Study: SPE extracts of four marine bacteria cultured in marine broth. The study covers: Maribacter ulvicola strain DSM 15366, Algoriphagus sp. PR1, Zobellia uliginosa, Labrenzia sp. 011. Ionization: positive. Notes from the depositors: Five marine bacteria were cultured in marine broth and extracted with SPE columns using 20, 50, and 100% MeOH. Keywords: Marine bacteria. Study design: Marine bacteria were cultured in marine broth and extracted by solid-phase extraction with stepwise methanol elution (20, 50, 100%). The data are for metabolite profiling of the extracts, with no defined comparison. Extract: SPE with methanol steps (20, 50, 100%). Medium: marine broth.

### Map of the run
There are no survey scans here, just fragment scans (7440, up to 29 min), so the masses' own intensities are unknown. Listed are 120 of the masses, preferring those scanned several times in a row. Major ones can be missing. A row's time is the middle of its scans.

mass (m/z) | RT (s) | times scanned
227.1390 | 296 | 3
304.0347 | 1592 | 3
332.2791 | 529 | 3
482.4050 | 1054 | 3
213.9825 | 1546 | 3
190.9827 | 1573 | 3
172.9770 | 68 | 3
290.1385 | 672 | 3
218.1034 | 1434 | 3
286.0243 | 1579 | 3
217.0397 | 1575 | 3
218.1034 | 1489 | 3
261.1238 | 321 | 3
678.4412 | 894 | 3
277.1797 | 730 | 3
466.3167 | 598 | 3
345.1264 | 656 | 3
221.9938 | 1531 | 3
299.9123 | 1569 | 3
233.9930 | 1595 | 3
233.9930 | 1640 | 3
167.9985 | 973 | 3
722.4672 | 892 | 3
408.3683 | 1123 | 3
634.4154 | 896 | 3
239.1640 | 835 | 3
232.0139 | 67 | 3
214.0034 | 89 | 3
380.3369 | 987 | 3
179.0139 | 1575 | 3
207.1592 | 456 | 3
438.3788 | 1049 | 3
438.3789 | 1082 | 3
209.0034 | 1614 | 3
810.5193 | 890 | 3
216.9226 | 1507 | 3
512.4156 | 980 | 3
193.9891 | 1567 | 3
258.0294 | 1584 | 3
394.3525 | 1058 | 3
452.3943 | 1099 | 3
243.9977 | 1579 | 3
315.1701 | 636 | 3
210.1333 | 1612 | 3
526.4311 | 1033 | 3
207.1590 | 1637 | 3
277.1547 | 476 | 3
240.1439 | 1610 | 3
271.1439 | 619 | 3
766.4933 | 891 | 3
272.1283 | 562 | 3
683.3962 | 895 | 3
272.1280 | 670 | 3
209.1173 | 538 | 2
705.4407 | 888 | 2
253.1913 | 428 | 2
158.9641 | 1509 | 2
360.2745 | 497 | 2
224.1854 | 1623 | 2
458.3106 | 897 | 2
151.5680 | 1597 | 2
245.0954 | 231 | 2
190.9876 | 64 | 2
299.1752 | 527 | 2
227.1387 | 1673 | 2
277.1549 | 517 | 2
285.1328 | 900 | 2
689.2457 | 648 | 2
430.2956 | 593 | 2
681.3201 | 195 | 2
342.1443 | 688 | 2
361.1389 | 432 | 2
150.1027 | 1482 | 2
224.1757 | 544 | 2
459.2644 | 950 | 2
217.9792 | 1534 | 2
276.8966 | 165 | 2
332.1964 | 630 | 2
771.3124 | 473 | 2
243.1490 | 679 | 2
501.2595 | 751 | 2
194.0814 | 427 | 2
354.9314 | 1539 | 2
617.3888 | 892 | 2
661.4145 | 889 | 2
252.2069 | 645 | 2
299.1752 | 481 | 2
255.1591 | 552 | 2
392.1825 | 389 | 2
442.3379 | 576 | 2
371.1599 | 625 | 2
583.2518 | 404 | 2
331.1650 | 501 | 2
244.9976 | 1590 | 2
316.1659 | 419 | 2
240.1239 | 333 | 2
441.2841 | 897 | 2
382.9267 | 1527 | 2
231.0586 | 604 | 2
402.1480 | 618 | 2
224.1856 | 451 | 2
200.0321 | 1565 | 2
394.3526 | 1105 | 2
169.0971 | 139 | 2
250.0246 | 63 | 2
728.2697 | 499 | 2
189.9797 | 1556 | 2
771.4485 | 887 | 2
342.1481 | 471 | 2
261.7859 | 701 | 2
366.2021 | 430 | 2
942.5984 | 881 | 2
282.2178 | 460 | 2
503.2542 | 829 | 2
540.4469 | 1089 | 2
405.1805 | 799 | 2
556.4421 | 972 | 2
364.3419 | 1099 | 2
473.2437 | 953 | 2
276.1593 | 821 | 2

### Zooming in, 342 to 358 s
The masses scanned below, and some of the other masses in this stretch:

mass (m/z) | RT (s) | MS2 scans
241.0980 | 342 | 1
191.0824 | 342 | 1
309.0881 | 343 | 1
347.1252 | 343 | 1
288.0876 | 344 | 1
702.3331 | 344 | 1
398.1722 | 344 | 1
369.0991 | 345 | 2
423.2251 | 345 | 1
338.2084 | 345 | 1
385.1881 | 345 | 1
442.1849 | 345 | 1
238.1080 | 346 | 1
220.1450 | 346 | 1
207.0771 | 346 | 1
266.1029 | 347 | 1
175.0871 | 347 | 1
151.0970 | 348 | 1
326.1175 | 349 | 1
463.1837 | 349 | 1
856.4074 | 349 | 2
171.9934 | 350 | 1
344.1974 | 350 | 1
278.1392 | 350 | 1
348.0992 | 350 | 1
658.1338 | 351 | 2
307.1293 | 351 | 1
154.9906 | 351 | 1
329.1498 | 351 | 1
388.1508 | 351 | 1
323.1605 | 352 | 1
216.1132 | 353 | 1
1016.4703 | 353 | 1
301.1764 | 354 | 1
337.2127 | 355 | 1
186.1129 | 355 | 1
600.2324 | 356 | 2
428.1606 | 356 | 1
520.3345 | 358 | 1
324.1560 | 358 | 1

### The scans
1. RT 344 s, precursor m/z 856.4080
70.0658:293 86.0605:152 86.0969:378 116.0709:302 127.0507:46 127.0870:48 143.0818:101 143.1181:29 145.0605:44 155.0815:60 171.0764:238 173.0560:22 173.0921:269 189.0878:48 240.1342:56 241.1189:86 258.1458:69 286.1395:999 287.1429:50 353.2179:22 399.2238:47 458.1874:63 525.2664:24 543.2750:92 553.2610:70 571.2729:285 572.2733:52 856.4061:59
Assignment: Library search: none. No formula scored well. By mass alone: 173.0921 C7H13N2O3+, 171.0764 C7H11N2O3+, 116.0709 C5H10NO2+, 86.0969 C5H12N+, 86.0605 C4H8NO+, 70.0658 C4H8N+. Often a marker: 86.0969 (leucine or isoleucine immonium), 70.0658 (proline immonium); isomers are possible.

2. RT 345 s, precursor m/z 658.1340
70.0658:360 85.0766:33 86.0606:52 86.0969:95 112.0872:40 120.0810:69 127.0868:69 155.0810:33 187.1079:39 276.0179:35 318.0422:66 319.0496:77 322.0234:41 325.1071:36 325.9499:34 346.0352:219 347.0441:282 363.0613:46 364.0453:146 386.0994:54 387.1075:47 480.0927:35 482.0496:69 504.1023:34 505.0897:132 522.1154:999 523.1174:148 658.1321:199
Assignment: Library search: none. No formula scored well. By mass alone: 127.0868 C6H11N2O+, 120.0810 C8H10N+, 86.0969 C5H12N+, 86.0606 C4H8NO+, 70.0658 C4H8N+. Often a marker: 70.0658 (proline immonium); isomers are possible.

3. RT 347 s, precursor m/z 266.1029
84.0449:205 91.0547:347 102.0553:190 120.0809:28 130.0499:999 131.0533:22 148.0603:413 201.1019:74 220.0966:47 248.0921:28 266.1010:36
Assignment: Putatively N-Phenylacetylglutamic acid (C13H15NO5, [M+H]+): C(CC(=O)O)C(NC(=O)Cc1ccccc1)C(=O)O.
Peak formulas, by exact mass: 266.1010 C13H16NO5+ precursor; 220.0966 C12H14NO3+; 148.0603 C5H10NO4+ (piece *NC(CCC(=O)O)C(=O)O); 130.0499 C5H8NO3+; 102.0553 C4H8NO2+; 91.0547 C7H7+ benzyl/tropylium; 84.0449 C4H6NO+

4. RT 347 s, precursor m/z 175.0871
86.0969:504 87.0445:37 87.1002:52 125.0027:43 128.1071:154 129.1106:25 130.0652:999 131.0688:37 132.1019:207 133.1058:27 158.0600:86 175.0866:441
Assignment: [M+H]+ of C10H10N2O; best candidate, uncertain: indole-3-acetamide, NC(=O)Cc1c[nH]c2ccccc12. Estimated probability 0.65. Likely class: Indoles and derivatives.
Possible structures for C10H10N2O [M+H]+ (probability): indole-3-acetamide, NC(=O)Cc1c[nH]c2ccccc12: 65%; N-(1H-indol-3-ylmethyl)formamide, O=CNCc1c[nH]c2ccccc12: 6%; other: 29%
Peak formulas, by exact mass: 175.0866 C10H11N2O+ precursor; 158.0600 C10H8NO+; 130.0652 C9H8N+

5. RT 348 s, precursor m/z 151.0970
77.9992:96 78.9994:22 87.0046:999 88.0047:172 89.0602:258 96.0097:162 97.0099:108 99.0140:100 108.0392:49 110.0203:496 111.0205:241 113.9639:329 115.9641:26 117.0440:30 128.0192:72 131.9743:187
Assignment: Best ion formula, uncertain: C6H15O4+. Some main peaks are unassigned, so the spectrum may be mixed.

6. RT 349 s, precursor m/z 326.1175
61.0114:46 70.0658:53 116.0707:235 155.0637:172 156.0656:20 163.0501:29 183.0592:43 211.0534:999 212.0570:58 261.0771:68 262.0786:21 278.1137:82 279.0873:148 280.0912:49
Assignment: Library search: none. Candidate ion formulas, none certain: C14H20N3O4S+ 0.44. By mass alone: 116.0707 C5H10NO2+, 70.0658 C4H8N+.

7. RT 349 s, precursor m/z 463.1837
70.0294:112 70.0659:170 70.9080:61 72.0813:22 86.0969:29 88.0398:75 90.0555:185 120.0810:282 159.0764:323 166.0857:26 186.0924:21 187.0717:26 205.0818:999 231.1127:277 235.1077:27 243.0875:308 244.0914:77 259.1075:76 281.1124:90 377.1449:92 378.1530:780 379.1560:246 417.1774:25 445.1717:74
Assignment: Best ion formula, uncertain: C21H27N4O8+. Estimated probability 0.64.
Possible structures for C21H26N4O8 [M+H]+ (probability): COC(=O)CNC(=O)C(CC(=O)O)NC(=O)C(Cc1ccccc1)NC(=O)C1CCC(=O)N1 (in silico): 8%; CC(NC(=O)C(CC(=O)O)NC(=O)C(Cc1ccccc1)NC(=O)C1CCC(=O)N1)C(=O)O (in silico): 5%; other: 87%
Peak formulas, by exact mass: 445.1717 C21H25N4O7+; 377.1449 C17H21N4O6+; 281.1124 C13H17N2O5+; 259.1075 C14H15N2O3+; 231.1127 C13H15N2O2+; 205.0818 C7H13N2O5+; 159.0764 C6H11N2O3+; 120.0810 C8H10N+; 90.0555 C3H8NO2+; 88.0398 C3H6NO2+; 70.0659 C4H8N+; 70.0294 C3H4NO+

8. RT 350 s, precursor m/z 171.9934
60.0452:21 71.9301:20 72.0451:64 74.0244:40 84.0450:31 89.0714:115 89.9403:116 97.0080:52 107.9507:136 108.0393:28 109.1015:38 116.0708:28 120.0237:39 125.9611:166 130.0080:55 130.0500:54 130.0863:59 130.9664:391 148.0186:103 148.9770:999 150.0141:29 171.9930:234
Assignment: Likely inorganic or metal-containing ion. Estimated probability 0.80.

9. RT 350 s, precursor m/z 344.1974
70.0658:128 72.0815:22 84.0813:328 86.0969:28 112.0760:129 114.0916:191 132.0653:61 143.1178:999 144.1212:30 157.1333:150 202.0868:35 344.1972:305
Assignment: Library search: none. Candidate ion formulas, none certain: C19H26N3O3+ 0.83. The first would be C19H25N3O3 as [M+H]+. Under C19H26N3O3+: assigned ions: 157.1333 C8H17N2O+, 143.1178 C7H15N2O+, 132.0653 C5H10NO3+, 114.0916 C6H12NO+, 112.0760 C6H10NO+, 84.0813 C5H10N+, 70.0658 C4H8N+.

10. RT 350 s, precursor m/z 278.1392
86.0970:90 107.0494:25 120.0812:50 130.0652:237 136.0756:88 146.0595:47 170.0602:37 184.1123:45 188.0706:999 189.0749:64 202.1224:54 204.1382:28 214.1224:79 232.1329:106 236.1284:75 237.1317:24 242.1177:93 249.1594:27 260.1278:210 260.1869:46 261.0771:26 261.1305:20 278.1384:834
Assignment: Ion C15H20NO4+, likely [M+H]+ of C15H19NO4; structure open. Estimated probability 0.95.
Peak formulas, by exact mass: 278.1384 C15H20NO4+ precursor; 260.1278 C15H18NO3+; 242.1177 C15H16NO2+; 236.1284 C13H18NO3+; 232.1329 C14H18NO2+; 214.1224 C14H16NO+; 202.1224 C13H16NO+; 188.0706 C11H10NO2+; 184.1123 C13H14N+; 146.0595 C9H8NO+; 136.0756 C8H10NO+; 130.0652 C9H8N+; 120.0812 C8H10N+; 86.0970 C5H12N+

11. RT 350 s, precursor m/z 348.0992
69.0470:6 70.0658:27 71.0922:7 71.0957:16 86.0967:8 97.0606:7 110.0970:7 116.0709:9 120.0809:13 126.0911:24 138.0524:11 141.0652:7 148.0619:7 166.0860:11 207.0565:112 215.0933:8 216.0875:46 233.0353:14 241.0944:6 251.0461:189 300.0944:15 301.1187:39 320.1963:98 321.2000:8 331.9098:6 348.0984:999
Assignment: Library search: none. No formula scored well. By mass alone: 120.0809 C8H10N+, 70.0658 C4H8N+.

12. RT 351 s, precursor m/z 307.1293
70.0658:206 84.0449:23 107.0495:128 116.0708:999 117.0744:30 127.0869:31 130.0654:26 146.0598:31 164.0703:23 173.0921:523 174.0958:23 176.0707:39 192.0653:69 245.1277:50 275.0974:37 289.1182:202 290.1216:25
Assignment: Ion C15H19N2O5+, likely [M+H]+ of C15H18N2O5; structure open. Estimated probability 0.87. Likely class: Carboxylic acids and derivatives.
Possible structures for C15H18N2O5 [M+H]+ (probability): O=C(COc1ccccc1)NCC(=O)N1CCCC1C(=O)O: 12%; Carbobenzoxyglycyl-proline, O=C(NCC(=O)N1CCCC1C(=O)O)OCc1ccccc1: 9%; other: 79%
Peak formulas, by exact mass: 289.1182 C15H17N2O4+; 245.1277 C14H17N2O2+; 192.0653 C10H10NO3+; 173.0921 C7H13N2O3+; 116.0708 C5H10NO2+; 107.0495 C7H7O+; 70.0658 C4H8N+

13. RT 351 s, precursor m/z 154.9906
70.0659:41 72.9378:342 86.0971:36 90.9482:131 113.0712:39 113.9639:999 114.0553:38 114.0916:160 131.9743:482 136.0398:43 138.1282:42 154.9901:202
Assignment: Likely inorganic or metal-containing ion. Estimated probability 0.80.

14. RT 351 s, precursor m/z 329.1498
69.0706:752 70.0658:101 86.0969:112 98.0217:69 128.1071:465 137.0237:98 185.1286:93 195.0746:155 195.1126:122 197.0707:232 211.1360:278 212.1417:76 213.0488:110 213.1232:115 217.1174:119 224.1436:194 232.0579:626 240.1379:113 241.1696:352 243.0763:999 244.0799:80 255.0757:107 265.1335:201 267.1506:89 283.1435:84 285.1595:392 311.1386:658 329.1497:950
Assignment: Ion C18H21N2O4+, likely [M+H]+ of C18H20N2O4; structure open. Estimated probability 0.84.
Peak formulas, by exact mass: 329.1497 C18H21N2O4+ precursor; 311.1386 C18H19N2O3+; 285.1595 C17H21N2O2+; 283.1435 C17H19N2O2+; 267.1506 C17H19N2O+; 265.1335 C17H17N2O+; 255.0757 C14H11N2O3+; 243.0763 C13H11N2O3+; 241.1696 C16H21N2+; 240.1379 C16H18NO+; 224.1436 C16H18N+; 213.1232 C10H17N2O3+; 211.1360 C15H17N+•; 197.0707 C12H9N2O+; 195.1126 C10H15N2O2+; 137.0237 C7H5O3+; 128.1071 C7H14NO+; 86.0969 C5H12N+; 70.0658 C4H8N+; 69.0706 C5H9+

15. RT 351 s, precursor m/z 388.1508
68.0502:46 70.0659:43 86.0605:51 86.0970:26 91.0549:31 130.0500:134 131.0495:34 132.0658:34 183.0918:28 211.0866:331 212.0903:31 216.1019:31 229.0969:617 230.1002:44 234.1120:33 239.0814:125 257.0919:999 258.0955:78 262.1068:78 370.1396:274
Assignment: Ion C19H22N3O6+, likely [M+H]+ of C19H21N3O6; structure open. Estimated probability 0.85. Likely class: Carboxylic acids and derivatives.
Peak formulas, by exact mass: 370.1396 C19H20N3O5+; 262.1068 C14H16NO4+; 257.0919 C14H13N2O3+; 239.0814 C14H11N2O2+; 229.0969 C13H13N2O2+; 211.0866 C13H11N2O+; 130.0500 C5H8NO3+; 86.0605 C4H8NO+; 70.0659 C4H8N+; 68.0502 C4H6N+

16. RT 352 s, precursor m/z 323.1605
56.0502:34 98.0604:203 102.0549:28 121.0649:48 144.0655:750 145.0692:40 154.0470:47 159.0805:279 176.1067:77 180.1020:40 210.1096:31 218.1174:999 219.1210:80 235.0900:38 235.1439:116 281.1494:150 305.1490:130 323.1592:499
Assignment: C16H23N2O5+ fits the precursor's mass; [M+H]+ of C16H22N2O5. Structure not assigned.
Peak formulas, by exact mass: 323.1592 C16H23N2O5+ precursor; 305.1490 C16H21N2O4+; 281.1494 C14H21N2O4+; 235.1439 C13H19N2O2+; 218.1174 C13H16NO2+; 180.1020 C10H14NO2+; 176.1067 C11H14NO+; 159.0805 C11H11O+; 144.0655 C6H10NO3+; 121.0649 C8H9O+; 98.0604 C5H8NO+

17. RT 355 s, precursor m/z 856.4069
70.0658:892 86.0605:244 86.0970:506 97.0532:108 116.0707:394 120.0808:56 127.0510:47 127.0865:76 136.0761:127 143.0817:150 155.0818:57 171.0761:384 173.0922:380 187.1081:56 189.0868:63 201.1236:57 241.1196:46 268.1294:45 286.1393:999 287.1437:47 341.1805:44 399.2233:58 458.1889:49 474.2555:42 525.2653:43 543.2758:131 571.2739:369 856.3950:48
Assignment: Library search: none. No formula scored well. By mass alone: 171.0761 C7H11N2O3+, 143.0817 C6H11N2O2+, 136.0761 C8H10NO+, 120.0808 C8H10N+, 116.0707 C5H10NO2+, 86.0970 C5H12N+, 86.0605 C4H8NO+, 70.0658 C4H8N+. Often a marker: 86.0970 (leucine or isoleucine immonium), 70.0658 (proline immonium); isomers are possible.

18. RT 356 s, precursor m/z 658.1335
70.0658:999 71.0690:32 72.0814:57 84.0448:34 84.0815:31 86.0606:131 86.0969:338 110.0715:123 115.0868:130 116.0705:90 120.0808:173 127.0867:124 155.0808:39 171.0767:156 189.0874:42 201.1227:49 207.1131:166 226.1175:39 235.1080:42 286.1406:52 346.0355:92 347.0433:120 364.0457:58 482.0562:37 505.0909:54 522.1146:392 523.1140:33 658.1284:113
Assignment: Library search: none. No formula scored well. By mass alone: 127.0867 C6H11N2O+, 120.0808 C8H10N+, 116.0705 C5H10NO2+, 115.0868 C5H11N2O+, 86.0969 C5H12N+, 86.0606 C4H8NO+, 72.0814 C4H10N+, 70.0658 C4H8N+. Often a marker: 120.0808 (phenylalanine immonium), 86.0969 (leucine or isoleucine immonium), 70.0658 (proline immonium); isomers are possible.

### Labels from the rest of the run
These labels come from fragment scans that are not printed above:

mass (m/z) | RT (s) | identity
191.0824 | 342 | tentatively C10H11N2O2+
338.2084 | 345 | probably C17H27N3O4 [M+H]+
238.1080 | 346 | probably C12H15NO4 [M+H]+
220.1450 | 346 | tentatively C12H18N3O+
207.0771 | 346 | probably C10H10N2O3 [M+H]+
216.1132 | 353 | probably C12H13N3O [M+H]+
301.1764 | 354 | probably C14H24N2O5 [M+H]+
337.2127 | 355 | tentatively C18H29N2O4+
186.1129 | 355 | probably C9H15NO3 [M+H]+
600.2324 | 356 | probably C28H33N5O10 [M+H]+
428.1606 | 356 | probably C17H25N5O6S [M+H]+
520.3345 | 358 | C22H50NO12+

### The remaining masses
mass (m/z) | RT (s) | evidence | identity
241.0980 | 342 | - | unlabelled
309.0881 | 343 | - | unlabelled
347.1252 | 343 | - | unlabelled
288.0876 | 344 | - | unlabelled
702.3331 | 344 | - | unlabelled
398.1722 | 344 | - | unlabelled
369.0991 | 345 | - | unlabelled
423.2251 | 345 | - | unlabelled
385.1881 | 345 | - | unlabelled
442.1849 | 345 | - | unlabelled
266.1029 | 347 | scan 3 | putatively N-Phenylacetylglutamic acid, C13H15NO5 [M+H]+
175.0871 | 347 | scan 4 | tentatively indole-3-acetamide, C10H10N2O [M+H]+
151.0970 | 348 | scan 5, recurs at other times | tentatively C6H15O4+ (the spectrum may be mixed) (perhaps background, or a peak's tail)
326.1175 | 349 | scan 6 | unlabelled
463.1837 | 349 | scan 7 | tentatively C21H27N4O8+
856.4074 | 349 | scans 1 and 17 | unlabelled
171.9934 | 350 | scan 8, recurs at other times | probably an inorganic or metal-containing ion (perhaps background, or a peak's tail)
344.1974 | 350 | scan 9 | unlabelled
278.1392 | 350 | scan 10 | probably C15H19NO4 [M+H]+
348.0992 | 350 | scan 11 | unlabelled
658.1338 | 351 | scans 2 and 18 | unlabelled
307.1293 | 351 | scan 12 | probably C15H18N2O5 [M+H]+
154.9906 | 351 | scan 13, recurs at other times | probably an inorganic or metal-containing ion (perhaps background, or a peak's tail)
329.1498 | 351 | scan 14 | probably C18H20N2O4 [M+H]+
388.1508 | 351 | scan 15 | probably C19H21N3O6 [M+H]+
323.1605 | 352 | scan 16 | probably C16H22N2O5 [M+H]+
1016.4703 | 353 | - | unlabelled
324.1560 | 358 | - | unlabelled